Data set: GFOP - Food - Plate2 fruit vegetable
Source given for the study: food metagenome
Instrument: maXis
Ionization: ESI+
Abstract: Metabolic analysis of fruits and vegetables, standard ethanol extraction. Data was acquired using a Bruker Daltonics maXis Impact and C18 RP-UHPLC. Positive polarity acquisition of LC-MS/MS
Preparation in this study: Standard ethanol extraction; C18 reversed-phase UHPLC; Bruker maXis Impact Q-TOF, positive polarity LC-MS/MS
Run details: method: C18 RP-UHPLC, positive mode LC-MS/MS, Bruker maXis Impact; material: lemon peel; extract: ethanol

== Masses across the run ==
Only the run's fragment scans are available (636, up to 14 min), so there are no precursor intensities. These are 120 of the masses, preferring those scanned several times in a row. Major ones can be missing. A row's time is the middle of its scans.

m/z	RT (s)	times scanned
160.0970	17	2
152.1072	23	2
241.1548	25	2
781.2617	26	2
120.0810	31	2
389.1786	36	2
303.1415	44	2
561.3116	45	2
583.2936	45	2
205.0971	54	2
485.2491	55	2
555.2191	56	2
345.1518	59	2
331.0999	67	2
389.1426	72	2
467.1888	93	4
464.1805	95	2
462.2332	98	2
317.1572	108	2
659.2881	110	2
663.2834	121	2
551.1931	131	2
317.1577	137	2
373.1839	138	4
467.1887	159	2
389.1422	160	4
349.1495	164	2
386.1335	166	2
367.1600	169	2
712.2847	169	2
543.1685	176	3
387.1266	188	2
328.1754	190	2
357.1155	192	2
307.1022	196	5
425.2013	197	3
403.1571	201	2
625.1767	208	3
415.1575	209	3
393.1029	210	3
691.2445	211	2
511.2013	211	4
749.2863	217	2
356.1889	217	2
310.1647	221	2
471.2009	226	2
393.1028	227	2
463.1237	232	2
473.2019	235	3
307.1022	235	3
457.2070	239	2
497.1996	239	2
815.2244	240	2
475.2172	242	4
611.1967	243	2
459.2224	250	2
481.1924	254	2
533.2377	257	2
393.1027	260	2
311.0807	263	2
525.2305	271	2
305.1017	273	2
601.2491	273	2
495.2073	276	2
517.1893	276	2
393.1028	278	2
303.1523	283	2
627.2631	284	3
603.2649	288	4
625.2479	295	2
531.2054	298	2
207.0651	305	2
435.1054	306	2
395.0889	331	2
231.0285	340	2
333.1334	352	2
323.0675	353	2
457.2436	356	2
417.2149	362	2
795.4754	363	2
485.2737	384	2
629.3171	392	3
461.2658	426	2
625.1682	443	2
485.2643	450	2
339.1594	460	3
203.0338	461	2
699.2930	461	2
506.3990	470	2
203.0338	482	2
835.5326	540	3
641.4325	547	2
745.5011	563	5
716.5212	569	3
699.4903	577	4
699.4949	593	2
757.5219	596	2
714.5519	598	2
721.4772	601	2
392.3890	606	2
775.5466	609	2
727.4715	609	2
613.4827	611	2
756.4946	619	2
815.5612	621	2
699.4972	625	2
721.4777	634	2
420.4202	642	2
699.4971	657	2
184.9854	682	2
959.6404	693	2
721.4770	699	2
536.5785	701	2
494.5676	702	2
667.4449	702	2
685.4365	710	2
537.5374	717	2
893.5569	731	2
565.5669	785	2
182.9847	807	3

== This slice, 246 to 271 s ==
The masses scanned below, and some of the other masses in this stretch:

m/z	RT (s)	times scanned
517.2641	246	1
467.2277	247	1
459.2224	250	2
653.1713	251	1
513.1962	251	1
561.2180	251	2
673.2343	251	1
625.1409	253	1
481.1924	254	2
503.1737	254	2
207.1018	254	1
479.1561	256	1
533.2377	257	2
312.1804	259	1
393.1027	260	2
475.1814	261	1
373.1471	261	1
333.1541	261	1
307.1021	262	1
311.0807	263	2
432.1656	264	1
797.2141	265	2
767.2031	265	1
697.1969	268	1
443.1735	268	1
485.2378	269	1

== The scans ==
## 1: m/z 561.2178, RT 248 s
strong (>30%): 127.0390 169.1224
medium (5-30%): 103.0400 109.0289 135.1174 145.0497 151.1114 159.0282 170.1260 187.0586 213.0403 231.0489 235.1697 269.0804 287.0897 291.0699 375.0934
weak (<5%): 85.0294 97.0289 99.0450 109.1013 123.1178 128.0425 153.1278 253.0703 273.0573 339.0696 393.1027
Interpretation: Ion C25H37O14+, likely [M+H]+ of C25H36O14; structure open.
Annotated peaks:
- 97.0289: C5H5O2+
- 109.0289: C6H5O2+
- 109.1013: C8H13+
- 127.0390: C6H7O3+
- 135.1174: C10H15+
- 145.0497: C6H9O4+
- 151.1114: C10H15O+
- 159.0282: C6H7O5+
- 169.1224: C10H17O2+
- 231.0489: C9H11O7+
- 235.1697: C15H23O2+
- 269.0804: C16H13O4+
- 291.0699: C11H15O9+
- 393.1027: C15H21O12+ (C10H16O2 lost)

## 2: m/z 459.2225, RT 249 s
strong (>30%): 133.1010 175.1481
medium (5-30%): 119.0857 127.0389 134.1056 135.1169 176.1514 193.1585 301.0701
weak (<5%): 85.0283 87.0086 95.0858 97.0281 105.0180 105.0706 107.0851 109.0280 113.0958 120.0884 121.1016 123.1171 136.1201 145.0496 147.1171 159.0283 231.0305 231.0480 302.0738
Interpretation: Ion C22H35O10+, likely [M+H]+ of C22H34O10; structure open.
Annotated peaks:
- 119.0857: C9H11+
- 127.0389: C6H7O3+
- 133.1010: C10H13+
- 135.1169: C10H15+
- 159.0283: C6H7O5+
- 175.1481: C13H19+
- 193.1585: C13H21O+

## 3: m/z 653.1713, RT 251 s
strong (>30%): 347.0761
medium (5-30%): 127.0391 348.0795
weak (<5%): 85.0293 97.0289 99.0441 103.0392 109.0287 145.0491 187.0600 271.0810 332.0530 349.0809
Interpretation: The ion is C29H33O17+.
Annotated peaks:
- 127.0391: C6H7O3+
- 145.0491: C6H9O4+
- 347.0761: C17H15O8+

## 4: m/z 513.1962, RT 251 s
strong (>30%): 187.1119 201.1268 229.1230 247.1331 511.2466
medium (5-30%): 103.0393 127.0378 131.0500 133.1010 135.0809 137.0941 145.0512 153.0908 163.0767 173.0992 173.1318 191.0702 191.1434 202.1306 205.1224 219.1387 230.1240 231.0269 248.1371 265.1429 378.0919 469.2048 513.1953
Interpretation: Ion C24H33O12+, likely [M+H]+ of C24H32O12; structure open.
Annotated peaks:
- 103.0393: C4H7O3+
- 131.0500: C9H7O+
- 133.1010: C10H13+
- 135.0809: C9H11O+
- 153.0908: C9H13O2+
- 173.1318: C13H17+
- 187.1119: C13H15O+
- 191.0702: C11H11O3+
- 191.1434: C13H19O+
- 201.1268: C14H17O+
- 205.1224: C13H17O2+
- 219.1387: C14H19O2+
- 229.1230: C15H17O2+
- 247.1331: C15H19O3+
- 265.1429: C15H21O4+
- 513.1953: C24H33O12+ (precursor)

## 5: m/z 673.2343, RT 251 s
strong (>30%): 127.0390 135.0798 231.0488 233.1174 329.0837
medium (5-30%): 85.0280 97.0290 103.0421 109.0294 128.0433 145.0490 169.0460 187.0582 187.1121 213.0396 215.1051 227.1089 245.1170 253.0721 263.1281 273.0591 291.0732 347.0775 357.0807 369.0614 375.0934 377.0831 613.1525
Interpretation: Ion C30H41O17+, likely [M+H]+ of C30H40O17; structure open.
Annotated peaks:
- 85.0280: C4H5O2+
- 97.0290: C5H5O2+
- 127.0390: C6H7O3+
- 135.0798: C9H11O+
- 145.0490: C6H9O4+
- 187.1121: C13H15O+
- 213.0396: C9H9O6+
- 231.0488: C9H11O7+
- 233.1174: C14H17O3+
- 245.1170: C15H17O3+
- 263.1281: C15H19O4+
- 357.0807: C15H17O10+
- 369.0614: C19H13O8+

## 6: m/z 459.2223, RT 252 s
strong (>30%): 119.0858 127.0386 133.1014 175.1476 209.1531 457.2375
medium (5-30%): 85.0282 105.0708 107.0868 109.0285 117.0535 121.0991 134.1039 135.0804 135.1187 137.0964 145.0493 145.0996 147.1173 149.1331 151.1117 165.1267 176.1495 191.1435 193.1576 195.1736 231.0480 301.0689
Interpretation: Ion C22H35O10+, likely [M+H]+ of C22H34O10; structure open.
Annotated peaks:
- 85.0282: C4H5O2+
- 105.0708: C8H9+
- 109.0285: C6H5O2+
- 117.0535: C5H9O3+
- 119.0858: C9H11+
- 127.0386: C6H7O3+
- 133.1014: C10H13+
- 135.0804: C9H11O+
- 137.0964: C9H13O+
- 145.0493: C6H9O4+
- 147.1173: C11H15+
- 149.1331: C11H17+
- 151.1117: C10H15O+
- 165.1267: C11H17O+
- 175.1476: C13H19+
- 191.1435: C13H19O+
- 193.1576: C13H21O+
- 195.1736: C13H23O+
- 209.1531: C13H21O2+
Structure candidates for C22H34O10 [M+H]+, most likely first:
- CC1=CC(=O)CC(C)(C)C1CCC(C)OC1OC(COC(=O)CC(=O)O)C(O)C(O)C1O, p=16%
- not listed, p=84%

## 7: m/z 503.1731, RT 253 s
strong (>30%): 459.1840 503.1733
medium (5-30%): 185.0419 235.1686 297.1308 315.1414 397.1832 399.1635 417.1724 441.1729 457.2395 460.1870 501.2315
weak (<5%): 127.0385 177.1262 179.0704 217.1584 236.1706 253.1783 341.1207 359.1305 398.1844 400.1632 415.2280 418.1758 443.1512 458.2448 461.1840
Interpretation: Ion C20H32NaO13+, likely [M+Na]+ of C20H32O13; structure open.
Annotated peaks:
- 127.0385: C6H7O3+
- 179.0704: C10H11O3+
- 185.0419: C6H10NaO5+
- 235.1686: C15H23O2+
- 297.1308: C13H22NaO6+
- 315.1414: C13H24NaO7+ (C7H8O6 lost)
- 397.1832: C18H30NaO8+ (C2H2O5 lost)
- 417.1724: C17H30NaO10+ (C3H2O3 lost)
- 441.1729: C19H30NaO10+ (CH2O3 lost)
- 443.1512: C18H28NaO11+ (C2H4O2 lost)
- 459.1840: C19H32NaO11+ (CO2 lost)
- 503.1733: C20H32NaO13+ (precursor)

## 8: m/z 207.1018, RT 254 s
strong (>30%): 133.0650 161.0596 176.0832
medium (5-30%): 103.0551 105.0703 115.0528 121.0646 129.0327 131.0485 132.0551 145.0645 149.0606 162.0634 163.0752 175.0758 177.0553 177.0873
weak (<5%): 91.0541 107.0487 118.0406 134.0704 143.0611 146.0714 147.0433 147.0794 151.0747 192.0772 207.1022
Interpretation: The ion is C12H15O3+.
Annotated peaks:
- 103.0551: C8H7+ (C4H8O3 lost)
- 105.0703: C8H9+ (C4H6O3 lost)
- 121.0646: C8H9O+ (C4H6O2 lost)
- 129.0327: C9H5O+
- 131.0485: C9H7O+ (C3H8O2 lost)
- 133.0650: C9H9O+ (C3H6O2 lost)
- 145.0645: C10H9O+ (C2H6O2 lost)
- 151.0747: C9H11O2+ (C3H4O lost)
- 161.0596: C10H9O2+ (C2H6O lost)
- 163.0752: C10H11O2+ (C2H4O lost)
- 175.0758: C11H11O2+ (CH4O lost)
- 176.0832: C11H12O2+•
- 177.0553: C10H9O3+ (C2H6 lost)
- 207.1022: C12H15O3+ (precursor)

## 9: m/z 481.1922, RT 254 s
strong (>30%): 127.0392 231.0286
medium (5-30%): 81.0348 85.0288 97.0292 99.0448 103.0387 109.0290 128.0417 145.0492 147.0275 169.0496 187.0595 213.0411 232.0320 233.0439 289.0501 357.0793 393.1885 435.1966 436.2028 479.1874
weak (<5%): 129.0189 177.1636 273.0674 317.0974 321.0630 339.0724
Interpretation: Comes out with scan 7, and together they fit one molecule, C20H32O13, as [M+Na]+ there and [M+H]+ here. The ion is then C20H33O13+.
Annotated peaks:
- 85.0288: C4H5O2+
- 97.0292: C5H5O2+
- 99.0448: C5H7O2+
- 103.0387: C4H7O3+
- 109.0290: C6H5O2+
- 127.0392: C6H7O3+
- 129.0189: C5H5O4+
- 145.0492: C6H9O4+
- 169.0496: C8H9O4+
- 187.0595: C8H11O5+
- 231.0286: C12H7O5+
- 233.0439: C12H9O5+

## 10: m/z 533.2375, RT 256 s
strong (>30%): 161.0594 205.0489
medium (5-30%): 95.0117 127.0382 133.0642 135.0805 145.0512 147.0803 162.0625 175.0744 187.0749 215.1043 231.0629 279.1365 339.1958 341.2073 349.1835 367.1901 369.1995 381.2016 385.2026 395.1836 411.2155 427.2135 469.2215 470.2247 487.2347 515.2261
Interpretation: Ion C28H37O10+, likely [M+H]+ of C28H36O10; structure open.
Annotated peaks:
- 127.0382: C6H7O3+
- 133.0642: C9H9O+
- 135.0805: C9H11O+
- 147.0803: C10H11O+
- 161.0594: C10H9O2+
- 175.0744: C11H11O2+
- 187.0749: C12H11O2+
- 205.0489: C11H9O4+
- 339.1958: C22H27O3+ (C6H10O7 lost)
- 367.1901: C23H27O4+ (C5H10O6 lost)
- 411.2155: C25H31O5+ (C3H6O5 lost)
- 469.2215: C27H33O7+ (CH2O2 + H2O lost)
- 515.2261: C28H35O9+ (H2O lost)
Structure candidates for C28H36O10 [M+H]+, most likely first:
- Nomilinic acid, CC(=O)OC(CC(=O)O)C1(C)C(C(C)(C)O)CC(=O)C2(C)C1CCC1(C)C(c3ccoc3)OC(=O)C3OC312, p=41%
- CC(=O)OC1CC(=O)OCC12C(C(C)(C)O)CC(O)C1(C)C2CCC2(C)C(c3ccoc3)OC(=O)C3OC321, p=3%
- CC(=O)OC1CC2C(C)(C)OC(=O)CC(O)C2(C)C2C(O)CC3(C)C(c4ccoc4)OC(=O)C4OC43C12C, p=3%
- CC(=O)OC1CC(=O)OC(C)(C)C2C(O)C(O)C3(C)C(CCC4(C)C(c5ccoc5)OC(=O)C5OC543)C12C (in silico), p=3%
- CC(=O)OC(C)(C)C1C(=O)CC2(C)C(CCC3(C)C(c4ccoc4)OC(=O)C4OC432)C1(C)C(O)CC(=O)O, p=3%
- not listed, p=47%

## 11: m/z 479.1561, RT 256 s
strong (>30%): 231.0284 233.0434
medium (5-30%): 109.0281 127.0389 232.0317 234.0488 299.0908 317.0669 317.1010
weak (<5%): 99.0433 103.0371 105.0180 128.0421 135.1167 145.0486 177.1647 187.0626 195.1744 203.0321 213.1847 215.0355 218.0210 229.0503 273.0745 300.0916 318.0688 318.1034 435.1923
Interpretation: By mass alone: 127.0389 C6H7O3+, 109.0281 C6H5O2+. Formula candidates: C24H23N4O7+, score 0.15. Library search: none.

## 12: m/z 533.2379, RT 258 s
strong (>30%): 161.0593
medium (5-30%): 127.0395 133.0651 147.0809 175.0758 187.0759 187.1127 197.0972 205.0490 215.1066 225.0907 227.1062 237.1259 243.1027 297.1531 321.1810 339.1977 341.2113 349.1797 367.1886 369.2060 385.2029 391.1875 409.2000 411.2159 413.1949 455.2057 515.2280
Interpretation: Ion C28H37O10+, likely [M+H]+ of C28H36O10; structure open.
Annotated peaks:
- 127.0395: C6H7O3+
- 133.0651: C9H9O+
- 147.0809: C10H11O+
- 161.0593: C10H9O2+
- 175.0758: C11H11O2+
- 187.0759: C12H11O2+
- 205.0490: C11H9O4+
- 215.1066: C14H15O2+
- 225.0907: C15H13O2+
- 227.1062: C15H15O2+
- 341.2113: C22H29O3+ (C6H8O7 lost)
- 349.1797: C23H25O3+ (C5H12O7 lost)
- 369.2060: C23H29O4+ (C5H8O6 lost)
- 409.2000: C25H29O5+ (C3H8O5 lost)
- 411.2159: C25H31O5+ (C3H6O5 lost)
- 413.1949: C24H29O6+ (C4H8O4 lost)
- 455.2057: C26H31O7+ (C2H6O3 lost)
- 515.2280: C28H35O9+ (H2O lost)
Structure candidates for C28H36O10 [M+H]+, most likely first:
- Nomilinic acid, CC(=O)OC(CC(=O)O)C1(C)C(C(C)(C)O)CC(=O)C2(C)C1CCC1(C)C(c3ccoc3)OC(=O)C3OC312, p=48%
- CC(=O)OC(C)(C)C1C(=O)CC2(C)C(CCC3(C)C(c4ccoc4)OC(=O)C4OC432)C1(C)C(O)CC(=O)O, p=6%
- CC(=O)OC1CC2C(C)(C)OC(=O)CC(O)C2(C)C2C(O)CC3(C)C(c4ccoc4)OC(=O)C4OC43C12C, p=5%
- not listed, p=41%

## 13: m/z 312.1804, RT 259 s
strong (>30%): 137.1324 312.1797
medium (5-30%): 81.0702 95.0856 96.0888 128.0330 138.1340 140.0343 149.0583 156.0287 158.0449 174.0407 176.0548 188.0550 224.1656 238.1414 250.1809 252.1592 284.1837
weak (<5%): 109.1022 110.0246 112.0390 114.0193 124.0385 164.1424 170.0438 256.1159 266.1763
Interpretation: Ion C16H26NO5+, likely [M+H]+ of C16H25NO5; structure open.
Annotated peaks:
- 81.0702: C6H9+
- 95.0856: C7H11+
- 110.0246: C5H4NO2+
- 112.0390: C5H6NO2+
- 114.0193: C4H4NO3+ (C12H22O2 lost)
- 137.1324: C10H17+ (C6H9NO5 lost)
- 140.0343: C6H6NO3+ (C10H20O2 lost)
- 156.0287: C6H6NO4+ (C10H20O lost)
- 158.0449: C6H8NO4+ (C10H18O lost)
- 164.1424: C11H18N+ (C5H8O5 lost)
- 170.0438: C7H8NO4+ (C9H18O lost)
- 176.0548: C6H10NO5+ (C10H16 lost)
- 188.0550: C7H10NO5+ (C9H16 lost)
- 250.1809: C15H24NO2+ (CH2O3 lost)
- 252.1592: C14H22NO3+ (C2H4O2 lost)
- 312.1797: C16H26NO5+ (precursor)

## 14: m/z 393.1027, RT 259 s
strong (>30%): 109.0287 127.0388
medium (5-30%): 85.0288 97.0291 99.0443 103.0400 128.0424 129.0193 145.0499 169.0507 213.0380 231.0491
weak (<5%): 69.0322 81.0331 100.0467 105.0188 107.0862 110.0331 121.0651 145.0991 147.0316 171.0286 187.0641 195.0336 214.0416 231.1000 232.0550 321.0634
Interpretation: The ion is C15H21O12+.
Annotated peaks:
- 81.0331: C5H5O+
- 85.0288: C4H5O2+
- 97.0291: C5H5O2+
- 99.0443: C5H7O2+
- 109.0287: C6H5O2+
- 127.0388: C6H7O3+
- 145.0499: C6H9O4+
- 231.0491: C9H11O7+ (C6H10O5 lost)

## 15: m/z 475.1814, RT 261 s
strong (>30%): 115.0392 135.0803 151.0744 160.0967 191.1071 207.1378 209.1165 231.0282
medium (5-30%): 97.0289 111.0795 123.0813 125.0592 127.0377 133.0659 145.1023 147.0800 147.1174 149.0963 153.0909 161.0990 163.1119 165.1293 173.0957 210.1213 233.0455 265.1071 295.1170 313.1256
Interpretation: Losses from the precursor: C6H12O6 to 295.1170. By mass alone: 163.1119 C11H15O+, 160.0967 C7H14NO3+, 153.0909 C9H13O2+, 149.0963 C10H13O+, 135.0803 C9H11O+, 125.0592 C7H9O2+, 115.0392 C5H7O3+. No formula scored well. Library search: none.

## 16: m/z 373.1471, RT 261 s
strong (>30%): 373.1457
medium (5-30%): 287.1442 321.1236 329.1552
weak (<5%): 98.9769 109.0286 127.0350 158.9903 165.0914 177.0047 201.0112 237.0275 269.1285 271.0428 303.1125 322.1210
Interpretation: Ion C15H26NaO9+, likely [M+Na]+ of C15H26O9; structure open.

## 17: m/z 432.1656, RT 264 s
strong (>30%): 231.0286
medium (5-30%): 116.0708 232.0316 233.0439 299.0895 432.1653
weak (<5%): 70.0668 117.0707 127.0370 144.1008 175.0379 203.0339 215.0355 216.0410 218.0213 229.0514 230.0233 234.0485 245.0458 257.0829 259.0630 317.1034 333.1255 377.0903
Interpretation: Best ion formula, uncertain: C22H26NO8+.
Annotated peaks:
- 116.0708: C5H10NO2+
- 144.1008: C7H14NO2+
- 231.0286: C12H7O5+
- 233.0439: C12H9O5+ (C10H17NO3 lost)
- 432.1653: C22H26NO8+ (precursor)

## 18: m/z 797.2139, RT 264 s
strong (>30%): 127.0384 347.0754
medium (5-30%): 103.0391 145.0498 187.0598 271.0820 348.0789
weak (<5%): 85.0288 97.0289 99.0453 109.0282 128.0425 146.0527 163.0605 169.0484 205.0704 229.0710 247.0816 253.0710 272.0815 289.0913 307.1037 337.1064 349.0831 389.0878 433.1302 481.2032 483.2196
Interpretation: Ion C35H41O21+, likely [M+H]+ of C35H40O21; structure open.
Annotated peaks:
- 103.0391: C4H7O3+
- 127.0384: C6H7O3+
- 145.0498: C6H9O4+
- 187.0598: C8H11O5+
- 271.0820: C12H15O7+
- 337.1064: C20H17O5+
- 347.0754: C17H15O8+

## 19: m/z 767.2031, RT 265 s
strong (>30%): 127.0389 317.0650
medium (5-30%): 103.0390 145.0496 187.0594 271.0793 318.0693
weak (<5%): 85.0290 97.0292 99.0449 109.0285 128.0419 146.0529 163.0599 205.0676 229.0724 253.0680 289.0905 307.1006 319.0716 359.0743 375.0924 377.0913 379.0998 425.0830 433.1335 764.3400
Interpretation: The ion is C34H39O20+.
Annotated peaks:
- 97.0292: C5H5O2+
- 103.0390: C4H7O3+
- 109.0285: C6H5O2+
- 127.0389: C6H7O3+
- 145.0496: C6H9O4+
- 187.0594: C8H11O5+
- 317.0650: C16H13O7+

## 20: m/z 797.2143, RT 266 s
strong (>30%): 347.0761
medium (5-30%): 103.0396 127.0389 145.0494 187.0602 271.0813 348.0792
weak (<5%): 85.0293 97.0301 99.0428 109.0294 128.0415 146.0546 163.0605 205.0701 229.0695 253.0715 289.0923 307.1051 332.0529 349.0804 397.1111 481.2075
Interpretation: The ion is C35H41O21+.
Annotated peaks:
- 103.0396: C4H7O3+
- 127.0389: C6H7O3+
- 145.0494: C6H9O4+
- 187.0602: C8H11O5+
- 271.0813: C12H15O7+
- 347.0761: C17H15O8+

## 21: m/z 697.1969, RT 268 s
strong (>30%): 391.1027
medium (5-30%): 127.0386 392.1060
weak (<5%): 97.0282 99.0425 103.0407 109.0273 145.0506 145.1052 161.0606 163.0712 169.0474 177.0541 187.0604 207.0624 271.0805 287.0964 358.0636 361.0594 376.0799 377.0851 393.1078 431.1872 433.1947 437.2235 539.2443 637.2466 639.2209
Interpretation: Ion C31H37O18+, likely [M+H]+ of C31H36O18; structure open.
Annotated peaks:
- 127.0386: C6H7O3+
- 391.1027: C19H19O9+
Structure candidates for C31H36O18 [M+H]+, most likely first:
- COc1cc(-c2oc3c(OC)c(O)c(OC)c(OC)c3c(=O)c2OC2OC(COC(=O)CC(C)(O)CC(=O)O)C(O)C(O)C2O)ccc1O, p=26%
- not listed, p=74%

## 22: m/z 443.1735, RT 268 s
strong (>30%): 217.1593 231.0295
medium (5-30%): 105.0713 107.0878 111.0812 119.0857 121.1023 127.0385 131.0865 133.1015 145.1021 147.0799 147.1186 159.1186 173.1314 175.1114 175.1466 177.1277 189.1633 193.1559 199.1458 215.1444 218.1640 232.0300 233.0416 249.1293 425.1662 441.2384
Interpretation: By mass alone: 147.0799 C10H11O+, 133.1015 C10H13+, 127.0385 C6H7O3+, 119.0857 C9H11+. No formula scored well. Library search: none.

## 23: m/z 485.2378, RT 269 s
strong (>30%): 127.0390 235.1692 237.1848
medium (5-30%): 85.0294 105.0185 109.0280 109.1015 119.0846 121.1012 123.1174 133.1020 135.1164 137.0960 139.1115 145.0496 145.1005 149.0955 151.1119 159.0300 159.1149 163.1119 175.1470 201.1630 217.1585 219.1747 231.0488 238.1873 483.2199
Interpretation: Ion C24H37O10+, likely [M+H]+ of C24H36O10; structure open. Class: Prenol lipids.
Annotated peaks:
- 105.0185: C3H5O4+
- 109.0280: C6H5O2+
- 109.1015: C8H13+
- 119.0846: C9H11+
- 121.1012: C9H13+
- 123.1174: C9H15+
- 127.0390: C6H7O3+
- 133.1020: C10H13+
- 135.1164: C10H15+
- 137.0960: C9H13O+
- 139.1115: C9H15O+
- 145.0496: C6H9O4+
- 145.1005: C11H13+
- 149.0955: C10H13O+
- 151.1119: C10H15O+
- 163.1119: C11H15O+
- 201.1630: C15H21+
- 217.1585: C15H21O+
- 219.1747: C15H23O+
- 231.0488: C9H11O7+
- 235.1692: C15H23O2+
- 237.1848: C15H25O2+

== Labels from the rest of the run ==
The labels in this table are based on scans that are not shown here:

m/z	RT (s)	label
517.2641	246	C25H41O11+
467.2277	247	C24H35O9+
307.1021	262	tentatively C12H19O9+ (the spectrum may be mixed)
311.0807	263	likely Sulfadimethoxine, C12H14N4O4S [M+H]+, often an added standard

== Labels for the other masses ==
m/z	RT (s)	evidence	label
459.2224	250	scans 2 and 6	probably C22H34O10 [M+H]+
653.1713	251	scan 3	C29H33O17+
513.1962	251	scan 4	probably C24H32O12 [M+H]+
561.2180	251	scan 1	probably C25H36O14 [M+H]+
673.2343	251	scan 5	probably C30H40O17 [M+H]+
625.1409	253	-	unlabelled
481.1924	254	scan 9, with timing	probably [M+H]+ of the molecule that gives 503.1737 (C20H32O13)
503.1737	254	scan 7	probably C20H32O13 [M+Na]+
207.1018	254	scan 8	C12H15O3+
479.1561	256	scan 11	unlabelled
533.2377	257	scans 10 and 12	probably C28H36O10 [M+H]+
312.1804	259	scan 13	probably C16H25NO5 [M+H]+
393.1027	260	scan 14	C15H21O12+
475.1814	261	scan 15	unlabelled
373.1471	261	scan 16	probably C15H26O9 [M+Na]+
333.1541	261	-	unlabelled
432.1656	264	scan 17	tentatively C22H26NO8+
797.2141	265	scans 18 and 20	probably C35H40O21 [M+H]+
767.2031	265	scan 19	C34H39O20+
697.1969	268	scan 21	probably C31H36O18 [M+H]+
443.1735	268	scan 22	unlabelled
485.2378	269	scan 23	probably C24H36O10 [M+H]+

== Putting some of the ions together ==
- At 254 s, 2 masses probably come from one molecule, C20H32O13: 503.1737 [M+Na]+ and 481.1924 [M+H]+.